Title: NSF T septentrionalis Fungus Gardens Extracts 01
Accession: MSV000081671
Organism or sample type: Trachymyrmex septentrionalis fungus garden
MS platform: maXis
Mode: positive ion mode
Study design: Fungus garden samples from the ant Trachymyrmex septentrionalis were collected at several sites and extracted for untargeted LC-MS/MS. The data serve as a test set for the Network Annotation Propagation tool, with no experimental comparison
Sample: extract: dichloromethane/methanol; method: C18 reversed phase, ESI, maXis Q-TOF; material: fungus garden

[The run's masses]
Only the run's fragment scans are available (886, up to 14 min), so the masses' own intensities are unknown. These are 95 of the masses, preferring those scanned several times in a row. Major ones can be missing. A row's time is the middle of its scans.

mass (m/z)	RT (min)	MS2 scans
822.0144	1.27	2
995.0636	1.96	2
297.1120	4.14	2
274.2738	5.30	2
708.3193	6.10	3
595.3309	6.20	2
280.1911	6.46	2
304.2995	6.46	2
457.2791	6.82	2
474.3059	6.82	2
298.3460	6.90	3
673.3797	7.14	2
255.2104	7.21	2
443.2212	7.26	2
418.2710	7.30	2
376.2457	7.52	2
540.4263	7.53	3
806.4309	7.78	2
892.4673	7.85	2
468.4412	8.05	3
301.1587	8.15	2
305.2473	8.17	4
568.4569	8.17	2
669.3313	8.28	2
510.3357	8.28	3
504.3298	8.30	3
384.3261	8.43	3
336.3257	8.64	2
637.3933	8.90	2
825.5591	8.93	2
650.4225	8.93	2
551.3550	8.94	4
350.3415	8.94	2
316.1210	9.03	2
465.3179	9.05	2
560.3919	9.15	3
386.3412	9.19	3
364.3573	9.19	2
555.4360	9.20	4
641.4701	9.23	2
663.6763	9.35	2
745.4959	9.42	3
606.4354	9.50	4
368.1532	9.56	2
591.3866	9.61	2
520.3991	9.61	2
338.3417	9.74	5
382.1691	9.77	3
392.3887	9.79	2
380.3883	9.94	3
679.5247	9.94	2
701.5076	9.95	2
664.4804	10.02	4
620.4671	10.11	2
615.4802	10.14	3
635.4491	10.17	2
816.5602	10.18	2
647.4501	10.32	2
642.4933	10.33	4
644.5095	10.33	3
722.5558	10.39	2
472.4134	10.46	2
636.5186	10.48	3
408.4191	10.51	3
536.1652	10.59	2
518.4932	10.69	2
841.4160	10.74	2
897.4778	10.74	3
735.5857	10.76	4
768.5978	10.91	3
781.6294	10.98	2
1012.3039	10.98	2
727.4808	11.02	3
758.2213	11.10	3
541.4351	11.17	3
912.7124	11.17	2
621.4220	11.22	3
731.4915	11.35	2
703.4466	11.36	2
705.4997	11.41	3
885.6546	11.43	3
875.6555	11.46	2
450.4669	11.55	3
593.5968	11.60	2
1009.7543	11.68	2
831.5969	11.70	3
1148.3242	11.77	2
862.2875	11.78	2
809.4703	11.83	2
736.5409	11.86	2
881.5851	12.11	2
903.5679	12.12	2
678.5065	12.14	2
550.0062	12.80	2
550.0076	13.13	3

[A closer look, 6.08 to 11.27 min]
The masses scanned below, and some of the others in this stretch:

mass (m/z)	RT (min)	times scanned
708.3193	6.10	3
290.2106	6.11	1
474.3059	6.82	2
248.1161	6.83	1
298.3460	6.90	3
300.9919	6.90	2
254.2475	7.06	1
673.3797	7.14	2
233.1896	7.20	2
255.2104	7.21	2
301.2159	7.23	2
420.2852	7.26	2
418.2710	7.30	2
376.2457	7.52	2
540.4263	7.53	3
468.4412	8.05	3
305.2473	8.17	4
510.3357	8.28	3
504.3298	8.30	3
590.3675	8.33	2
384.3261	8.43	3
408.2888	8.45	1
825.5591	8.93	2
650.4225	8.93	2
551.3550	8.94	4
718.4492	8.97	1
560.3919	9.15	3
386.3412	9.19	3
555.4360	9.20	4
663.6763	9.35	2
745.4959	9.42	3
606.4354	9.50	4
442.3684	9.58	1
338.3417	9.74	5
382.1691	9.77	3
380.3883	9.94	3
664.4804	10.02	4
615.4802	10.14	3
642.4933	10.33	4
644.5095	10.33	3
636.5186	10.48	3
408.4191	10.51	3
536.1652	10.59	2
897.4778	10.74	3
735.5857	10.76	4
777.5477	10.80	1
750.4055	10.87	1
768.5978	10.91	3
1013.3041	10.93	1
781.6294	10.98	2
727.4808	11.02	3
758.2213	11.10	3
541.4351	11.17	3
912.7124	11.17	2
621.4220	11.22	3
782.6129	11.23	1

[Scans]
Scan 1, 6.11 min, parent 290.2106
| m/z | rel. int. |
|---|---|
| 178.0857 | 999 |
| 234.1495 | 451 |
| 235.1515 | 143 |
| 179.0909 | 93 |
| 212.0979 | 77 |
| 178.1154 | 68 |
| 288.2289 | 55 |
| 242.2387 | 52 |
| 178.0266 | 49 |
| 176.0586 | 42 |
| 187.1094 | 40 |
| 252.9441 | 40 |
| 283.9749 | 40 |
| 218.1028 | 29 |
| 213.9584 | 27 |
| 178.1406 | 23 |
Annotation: Formula candidates: C18H28NO2+, score 0.43. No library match.

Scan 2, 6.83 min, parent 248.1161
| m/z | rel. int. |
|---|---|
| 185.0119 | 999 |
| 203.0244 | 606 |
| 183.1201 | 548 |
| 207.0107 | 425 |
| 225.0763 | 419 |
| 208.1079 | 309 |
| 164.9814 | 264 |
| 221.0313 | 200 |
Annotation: Best ion formula, uncertain: C10H19ClN3O2+. Much of the strong signal is not assigned to this ion.

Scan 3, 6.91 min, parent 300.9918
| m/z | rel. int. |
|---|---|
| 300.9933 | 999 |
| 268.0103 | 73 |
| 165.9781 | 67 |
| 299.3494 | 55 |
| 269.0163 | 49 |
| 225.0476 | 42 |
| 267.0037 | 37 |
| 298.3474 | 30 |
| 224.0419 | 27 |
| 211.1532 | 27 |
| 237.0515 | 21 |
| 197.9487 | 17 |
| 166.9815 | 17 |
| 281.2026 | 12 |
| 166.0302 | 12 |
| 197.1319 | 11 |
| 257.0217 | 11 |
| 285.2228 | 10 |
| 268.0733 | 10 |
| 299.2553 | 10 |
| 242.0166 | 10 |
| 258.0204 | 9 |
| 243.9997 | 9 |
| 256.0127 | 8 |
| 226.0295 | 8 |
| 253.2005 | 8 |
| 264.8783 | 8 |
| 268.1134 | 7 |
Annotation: Composition C14H9N2S3+; not identified further. A better scan would help confirm this.

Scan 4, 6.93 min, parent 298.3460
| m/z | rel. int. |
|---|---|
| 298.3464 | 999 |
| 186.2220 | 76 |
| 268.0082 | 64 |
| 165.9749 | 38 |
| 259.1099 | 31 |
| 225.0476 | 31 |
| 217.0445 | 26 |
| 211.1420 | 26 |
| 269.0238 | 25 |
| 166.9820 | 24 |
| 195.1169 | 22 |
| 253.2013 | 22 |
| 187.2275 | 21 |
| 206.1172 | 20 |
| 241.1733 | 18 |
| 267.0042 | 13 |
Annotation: Composition C20H44N+; not identified further.

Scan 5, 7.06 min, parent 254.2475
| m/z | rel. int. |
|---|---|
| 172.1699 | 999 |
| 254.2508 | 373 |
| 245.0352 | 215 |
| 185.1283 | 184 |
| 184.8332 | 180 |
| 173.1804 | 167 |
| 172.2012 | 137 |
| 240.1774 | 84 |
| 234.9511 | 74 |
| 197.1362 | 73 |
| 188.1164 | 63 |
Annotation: Best ion formula, uncertain: C16H32NO+. (p = 0.85).
Possible structures for C16H31NO [M+H]+ (probability): N-cyclohexyldecanamide, CCCCCCCCCC(=O)NC1CCCCC1: 0.11; not listed: 0.89
Fragment ions: 172.1699: C10H22NO+ (loss of C6H10)

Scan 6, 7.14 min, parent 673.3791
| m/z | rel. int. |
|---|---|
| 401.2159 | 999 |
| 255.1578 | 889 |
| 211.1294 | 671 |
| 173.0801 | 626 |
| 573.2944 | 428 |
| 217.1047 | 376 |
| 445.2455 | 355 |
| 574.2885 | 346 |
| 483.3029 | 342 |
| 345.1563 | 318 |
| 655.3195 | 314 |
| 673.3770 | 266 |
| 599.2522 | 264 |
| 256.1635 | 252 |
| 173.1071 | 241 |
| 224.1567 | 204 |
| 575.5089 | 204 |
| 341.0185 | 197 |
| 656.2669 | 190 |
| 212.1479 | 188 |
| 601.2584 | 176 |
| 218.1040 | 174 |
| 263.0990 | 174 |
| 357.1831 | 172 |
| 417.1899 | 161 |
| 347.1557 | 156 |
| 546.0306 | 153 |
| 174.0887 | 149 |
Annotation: Best ion formula, uncertain: C34H57O13+. This ion alone may not settle the call.

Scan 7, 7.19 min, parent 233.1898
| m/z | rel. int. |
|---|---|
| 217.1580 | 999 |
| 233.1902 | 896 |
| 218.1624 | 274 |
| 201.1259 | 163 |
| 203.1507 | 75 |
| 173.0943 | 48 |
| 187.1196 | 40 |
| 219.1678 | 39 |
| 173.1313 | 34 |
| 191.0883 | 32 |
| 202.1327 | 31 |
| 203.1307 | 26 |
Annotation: Composition C16H25O+; not identified further. A better scan would help confirm this. (p = 0.96).
Fragment ions: 217.1580: C15H21O+ (loss of CH4); 233.1902: C16H25O+ precursor

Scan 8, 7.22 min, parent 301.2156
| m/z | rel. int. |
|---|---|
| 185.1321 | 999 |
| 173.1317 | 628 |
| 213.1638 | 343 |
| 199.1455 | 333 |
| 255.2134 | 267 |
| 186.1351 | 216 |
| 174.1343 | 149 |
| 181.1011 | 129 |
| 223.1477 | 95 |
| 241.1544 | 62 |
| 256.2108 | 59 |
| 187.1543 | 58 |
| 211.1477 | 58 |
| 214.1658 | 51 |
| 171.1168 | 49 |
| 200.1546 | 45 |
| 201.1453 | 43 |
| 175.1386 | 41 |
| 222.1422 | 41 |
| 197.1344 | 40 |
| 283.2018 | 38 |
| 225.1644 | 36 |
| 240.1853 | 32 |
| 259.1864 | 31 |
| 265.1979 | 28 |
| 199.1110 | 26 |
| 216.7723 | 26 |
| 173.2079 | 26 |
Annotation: Composition C20H29O2+; not identified further. A better scan would help confirm this. (p = 0.94).
Fragment ions: 171.1168: C13H15+; 173.1317: C13H17+; 185.1321: C14H17+; 211.1477: C16H19+ (loss of C4H10O2); 213.1638: C16H21+ (loss of C4H8O2); 223.1477: C17H19+

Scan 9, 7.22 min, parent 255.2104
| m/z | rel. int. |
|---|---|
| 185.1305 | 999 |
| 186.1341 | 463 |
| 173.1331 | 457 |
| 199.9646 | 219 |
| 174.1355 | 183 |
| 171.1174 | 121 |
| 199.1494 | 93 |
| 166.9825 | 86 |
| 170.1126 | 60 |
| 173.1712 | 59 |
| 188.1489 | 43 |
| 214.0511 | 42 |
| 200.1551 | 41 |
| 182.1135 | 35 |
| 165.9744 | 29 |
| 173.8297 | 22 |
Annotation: Best ion formula, uncertain: C19H27+. The call may need more than this one scan. Much of the strong signal is not assigned to this ion.

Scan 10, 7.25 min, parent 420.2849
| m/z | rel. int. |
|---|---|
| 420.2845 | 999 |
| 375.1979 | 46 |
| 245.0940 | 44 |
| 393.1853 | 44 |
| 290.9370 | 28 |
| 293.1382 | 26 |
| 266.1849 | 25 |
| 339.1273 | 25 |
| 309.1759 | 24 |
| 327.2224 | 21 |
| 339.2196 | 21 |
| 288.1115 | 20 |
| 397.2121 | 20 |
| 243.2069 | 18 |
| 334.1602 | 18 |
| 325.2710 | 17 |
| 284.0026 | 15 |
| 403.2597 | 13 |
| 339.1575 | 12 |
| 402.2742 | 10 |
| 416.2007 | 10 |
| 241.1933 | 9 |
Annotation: Precursor loses NH3 to 403.2597, H2O to 402.2742. No formula scored well. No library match.

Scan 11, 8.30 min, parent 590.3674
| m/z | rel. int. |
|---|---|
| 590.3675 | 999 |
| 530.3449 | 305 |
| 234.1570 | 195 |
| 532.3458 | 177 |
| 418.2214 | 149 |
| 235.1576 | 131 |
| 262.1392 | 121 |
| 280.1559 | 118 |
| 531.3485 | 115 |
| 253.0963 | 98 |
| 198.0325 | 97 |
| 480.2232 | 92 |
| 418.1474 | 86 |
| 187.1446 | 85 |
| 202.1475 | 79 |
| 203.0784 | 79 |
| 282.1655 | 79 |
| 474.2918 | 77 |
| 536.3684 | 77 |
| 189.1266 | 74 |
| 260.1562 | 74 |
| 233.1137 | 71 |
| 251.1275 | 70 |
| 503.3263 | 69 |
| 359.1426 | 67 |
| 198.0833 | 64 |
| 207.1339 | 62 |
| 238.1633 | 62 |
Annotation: Precursor loses C2H4O2 to 530.3449. No formula scored well. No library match.

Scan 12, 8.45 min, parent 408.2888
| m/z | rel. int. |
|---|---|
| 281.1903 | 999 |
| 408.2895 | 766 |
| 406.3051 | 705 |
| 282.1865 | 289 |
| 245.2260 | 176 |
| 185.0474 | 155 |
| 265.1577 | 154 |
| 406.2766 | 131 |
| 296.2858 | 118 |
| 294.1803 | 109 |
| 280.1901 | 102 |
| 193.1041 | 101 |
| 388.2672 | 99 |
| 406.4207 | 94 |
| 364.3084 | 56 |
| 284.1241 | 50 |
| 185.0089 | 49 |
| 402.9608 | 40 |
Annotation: Best ion formula, uncertain: C27H38NO2+.

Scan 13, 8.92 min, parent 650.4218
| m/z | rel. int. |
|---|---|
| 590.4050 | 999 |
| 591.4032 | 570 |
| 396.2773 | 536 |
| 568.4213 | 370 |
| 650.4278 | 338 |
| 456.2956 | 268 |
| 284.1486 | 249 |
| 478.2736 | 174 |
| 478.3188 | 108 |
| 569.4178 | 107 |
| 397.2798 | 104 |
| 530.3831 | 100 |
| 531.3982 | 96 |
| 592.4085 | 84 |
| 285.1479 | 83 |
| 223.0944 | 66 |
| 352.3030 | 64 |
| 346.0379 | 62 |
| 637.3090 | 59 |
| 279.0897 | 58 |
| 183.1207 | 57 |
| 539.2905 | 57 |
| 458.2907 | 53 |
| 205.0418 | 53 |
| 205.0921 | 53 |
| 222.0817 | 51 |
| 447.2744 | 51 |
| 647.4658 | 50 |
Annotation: C34H61NNaO9+; most likely C34H61NO9 as [M+Na]+. No structure assigned. (p = 0.84).
Fragment ions: 223.0944: C10H16NaO4+; 284.1486: C14H22NO5+; 285.1479: C18H21O3+; 456.2956: C24H42NO7+; 568.4213: C32H58NO7+ (loss of C2H3NaO2); 650.4278: C34H61NNaO9+ precursor

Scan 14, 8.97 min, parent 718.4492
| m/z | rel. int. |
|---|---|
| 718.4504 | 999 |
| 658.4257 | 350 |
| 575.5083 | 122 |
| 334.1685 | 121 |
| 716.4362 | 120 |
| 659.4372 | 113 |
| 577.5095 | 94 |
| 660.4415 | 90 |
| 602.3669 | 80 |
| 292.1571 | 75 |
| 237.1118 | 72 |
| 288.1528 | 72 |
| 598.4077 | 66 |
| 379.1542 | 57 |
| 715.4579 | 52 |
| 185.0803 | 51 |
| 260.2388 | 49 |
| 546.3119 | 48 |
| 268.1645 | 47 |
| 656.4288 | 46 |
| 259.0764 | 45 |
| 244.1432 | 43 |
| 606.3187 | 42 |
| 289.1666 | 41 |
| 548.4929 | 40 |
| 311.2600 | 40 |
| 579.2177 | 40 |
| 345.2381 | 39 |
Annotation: Best ion formula, uncertain: C38H65NNaO10+. (p = 0.62).
Fragment ions: 185.0803: C9H13O4+; 237.1118: C13H17O4+; 244.1432: C14H21NaO2+•; 289.1666: C17H23NO3+•; 311.2600: C22H33N+•; 345.2381: C20H34NaO3+; 379.1542: C23H23O5+; 602.3669: C32H53NNaO8+; 658.4257: C36H61NNaO8+ (loss of C2H4O2); 660.4415: C36H63NNaO8+ (loss of C2H2O2); 718.4504: C38H65NNaO10+ precursor

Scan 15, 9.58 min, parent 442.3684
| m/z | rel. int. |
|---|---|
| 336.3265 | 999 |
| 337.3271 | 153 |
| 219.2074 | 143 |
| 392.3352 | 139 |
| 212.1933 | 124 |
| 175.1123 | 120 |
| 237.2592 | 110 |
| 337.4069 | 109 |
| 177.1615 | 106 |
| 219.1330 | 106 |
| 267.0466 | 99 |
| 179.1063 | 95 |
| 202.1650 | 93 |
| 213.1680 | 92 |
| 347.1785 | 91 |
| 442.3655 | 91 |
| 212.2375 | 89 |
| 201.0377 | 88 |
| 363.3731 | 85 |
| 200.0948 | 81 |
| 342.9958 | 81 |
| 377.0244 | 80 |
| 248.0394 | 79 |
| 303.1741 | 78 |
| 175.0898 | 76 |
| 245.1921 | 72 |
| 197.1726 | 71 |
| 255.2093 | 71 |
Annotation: Formula candidates: C29H48NO2+, score 0.18. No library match.

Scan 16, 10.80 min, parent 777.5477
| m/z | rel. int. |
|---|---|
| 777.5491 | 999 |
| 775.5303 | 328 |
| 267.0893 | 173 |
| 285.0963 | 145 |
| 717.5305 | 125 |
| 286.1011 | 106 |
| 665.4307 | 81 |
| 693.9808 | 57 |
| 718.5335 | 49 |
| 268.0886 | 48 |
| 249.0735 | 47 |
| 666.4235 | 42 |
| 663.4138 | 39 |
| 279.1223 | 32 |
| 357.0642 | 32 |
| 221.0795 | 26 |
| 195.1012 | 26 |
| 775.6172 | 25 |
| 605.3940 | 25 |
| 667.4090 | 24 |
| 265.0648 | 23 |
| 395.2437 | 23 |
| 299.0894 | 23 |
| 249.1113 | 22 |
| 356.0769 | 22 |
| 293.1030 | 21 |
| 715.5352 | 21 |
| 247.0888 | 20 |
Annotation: Best ion formula, uncertain: C43H78NaO10+.

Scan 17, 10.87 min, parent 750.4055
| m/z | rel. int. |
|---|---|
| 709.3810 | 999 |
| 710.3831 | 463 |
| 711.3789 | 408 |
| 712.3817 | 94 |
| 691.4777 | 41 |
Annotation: Formula candidates: C39H60NO13+, score 0.28. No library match.

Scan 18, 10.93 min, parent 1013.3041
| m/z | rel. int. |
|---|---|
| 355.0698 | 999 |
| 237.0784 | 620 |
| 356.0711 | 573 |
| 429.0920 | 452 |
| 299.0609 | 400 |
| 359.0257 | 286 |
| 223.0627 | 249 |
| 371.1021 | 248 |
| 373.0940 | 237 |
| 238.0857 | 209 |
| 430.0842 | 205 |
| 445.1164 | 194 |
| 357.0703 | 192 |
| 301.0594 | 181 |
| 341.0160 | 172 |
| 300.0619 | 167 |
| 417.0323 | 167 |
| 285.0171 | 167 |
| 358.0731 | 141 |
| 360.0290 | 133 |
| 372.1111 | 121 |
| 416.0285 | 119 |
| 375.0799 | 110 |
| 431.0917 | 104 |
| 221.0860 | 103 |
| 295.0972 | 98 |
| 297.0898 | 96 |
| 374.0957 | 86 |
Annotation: Reads as siloxane background ion. (p = 0.95)

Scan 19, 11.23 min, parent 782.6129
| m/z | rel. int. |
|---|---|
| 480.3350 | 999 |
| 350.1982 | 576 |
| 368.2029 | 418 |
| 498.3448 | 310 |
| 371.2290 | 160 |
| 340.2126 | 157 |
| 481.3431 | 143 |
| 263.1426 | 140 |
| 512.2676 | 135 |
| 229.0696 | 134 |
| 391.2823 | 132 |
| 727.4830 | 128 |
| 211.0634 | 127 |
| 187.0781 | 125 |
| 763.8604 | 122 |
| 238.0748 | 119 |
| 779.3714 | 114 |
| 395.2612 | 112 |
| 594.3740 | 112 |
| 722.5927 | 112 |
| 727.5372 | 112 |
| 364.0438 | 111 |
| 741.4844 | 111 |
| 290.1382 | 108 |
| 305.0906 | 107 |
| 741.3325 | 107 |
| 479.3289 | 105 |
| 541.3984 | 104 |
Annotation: Precursor loses C2H4O2 to 722.5927. No formula scored well. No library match.

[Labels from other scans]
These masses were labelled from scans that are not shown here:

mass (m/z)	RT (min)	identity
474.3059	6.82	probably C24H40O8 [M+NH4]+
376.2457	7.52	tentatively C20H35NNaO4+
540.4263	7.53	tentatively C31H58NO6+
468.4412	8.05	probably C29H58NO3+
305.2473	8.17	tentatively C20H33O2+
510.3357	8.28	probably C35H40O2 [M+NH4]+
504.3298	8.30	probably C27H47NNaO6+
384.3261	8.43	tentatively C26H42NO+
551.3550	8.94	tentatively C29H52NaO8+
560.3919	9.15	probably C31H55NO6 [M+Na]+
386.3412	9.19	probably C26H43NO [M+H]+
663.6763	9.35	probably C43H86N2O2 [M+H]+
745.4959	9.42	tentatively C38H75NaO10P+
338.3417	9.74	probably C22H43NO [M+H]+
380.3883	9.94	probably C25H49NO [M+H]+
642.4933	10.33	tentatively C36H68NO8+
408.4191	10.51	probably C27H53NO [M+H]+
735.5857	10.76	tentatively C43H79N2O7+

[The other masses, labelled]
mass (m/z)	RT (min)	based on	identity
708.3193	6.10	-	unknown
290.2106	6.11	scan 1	unknown
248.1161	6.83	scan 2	tentatively C10H19ClN3O2+ (the spectrum may be mixed)
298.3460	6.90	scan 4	probably C20H44N+
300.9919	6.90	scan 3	probably C14H9N2S3+
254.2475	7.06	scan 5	tentatively C16H32NO+
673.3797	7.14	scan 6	tentatively C34H57O13+
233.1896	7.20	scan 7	probably C16H25O+
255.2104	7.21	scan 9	tentatively C19H27+ (the spectrum may be mixed)
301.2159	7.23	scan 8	probably C20H29O2+
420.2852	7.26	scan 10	unknown
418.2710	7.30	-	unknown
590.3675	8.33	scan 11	unknown
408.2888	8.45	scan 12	tentatively C27H38NO2+
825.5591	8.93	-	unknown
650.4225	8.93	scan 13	probably C34H61NO9 [M+Na]+
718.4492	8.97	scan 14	tentatively C38H65NNaO10+
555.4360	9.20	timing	probably [M+NH4]+ of the molecule that gives 560.3919 (C31H55NO6)
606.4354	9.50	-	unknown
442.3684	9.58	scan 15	unknown
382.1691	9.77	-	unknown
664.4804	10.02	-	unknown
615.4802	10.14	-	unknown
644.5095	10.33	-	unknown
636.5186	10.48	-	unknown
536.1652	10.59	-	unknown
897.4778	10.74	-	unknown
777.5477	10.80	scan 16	tentatively C43H78NaO10+
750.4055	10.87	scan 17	unknown
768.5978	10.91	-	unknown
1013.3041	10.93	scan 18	probably a siloxane background ion
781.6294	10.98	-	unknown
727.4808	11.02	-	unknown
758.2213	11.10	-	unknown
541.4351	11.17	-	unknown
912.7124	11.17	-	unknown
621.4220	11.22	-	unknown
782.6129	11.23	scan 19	unknown

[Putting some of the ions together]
- At 9.15 min, 2 masses probably come from one molecule, C31H55NO6: 560.3919 [M+Na]+ and 555.4360 [M+NH4]+.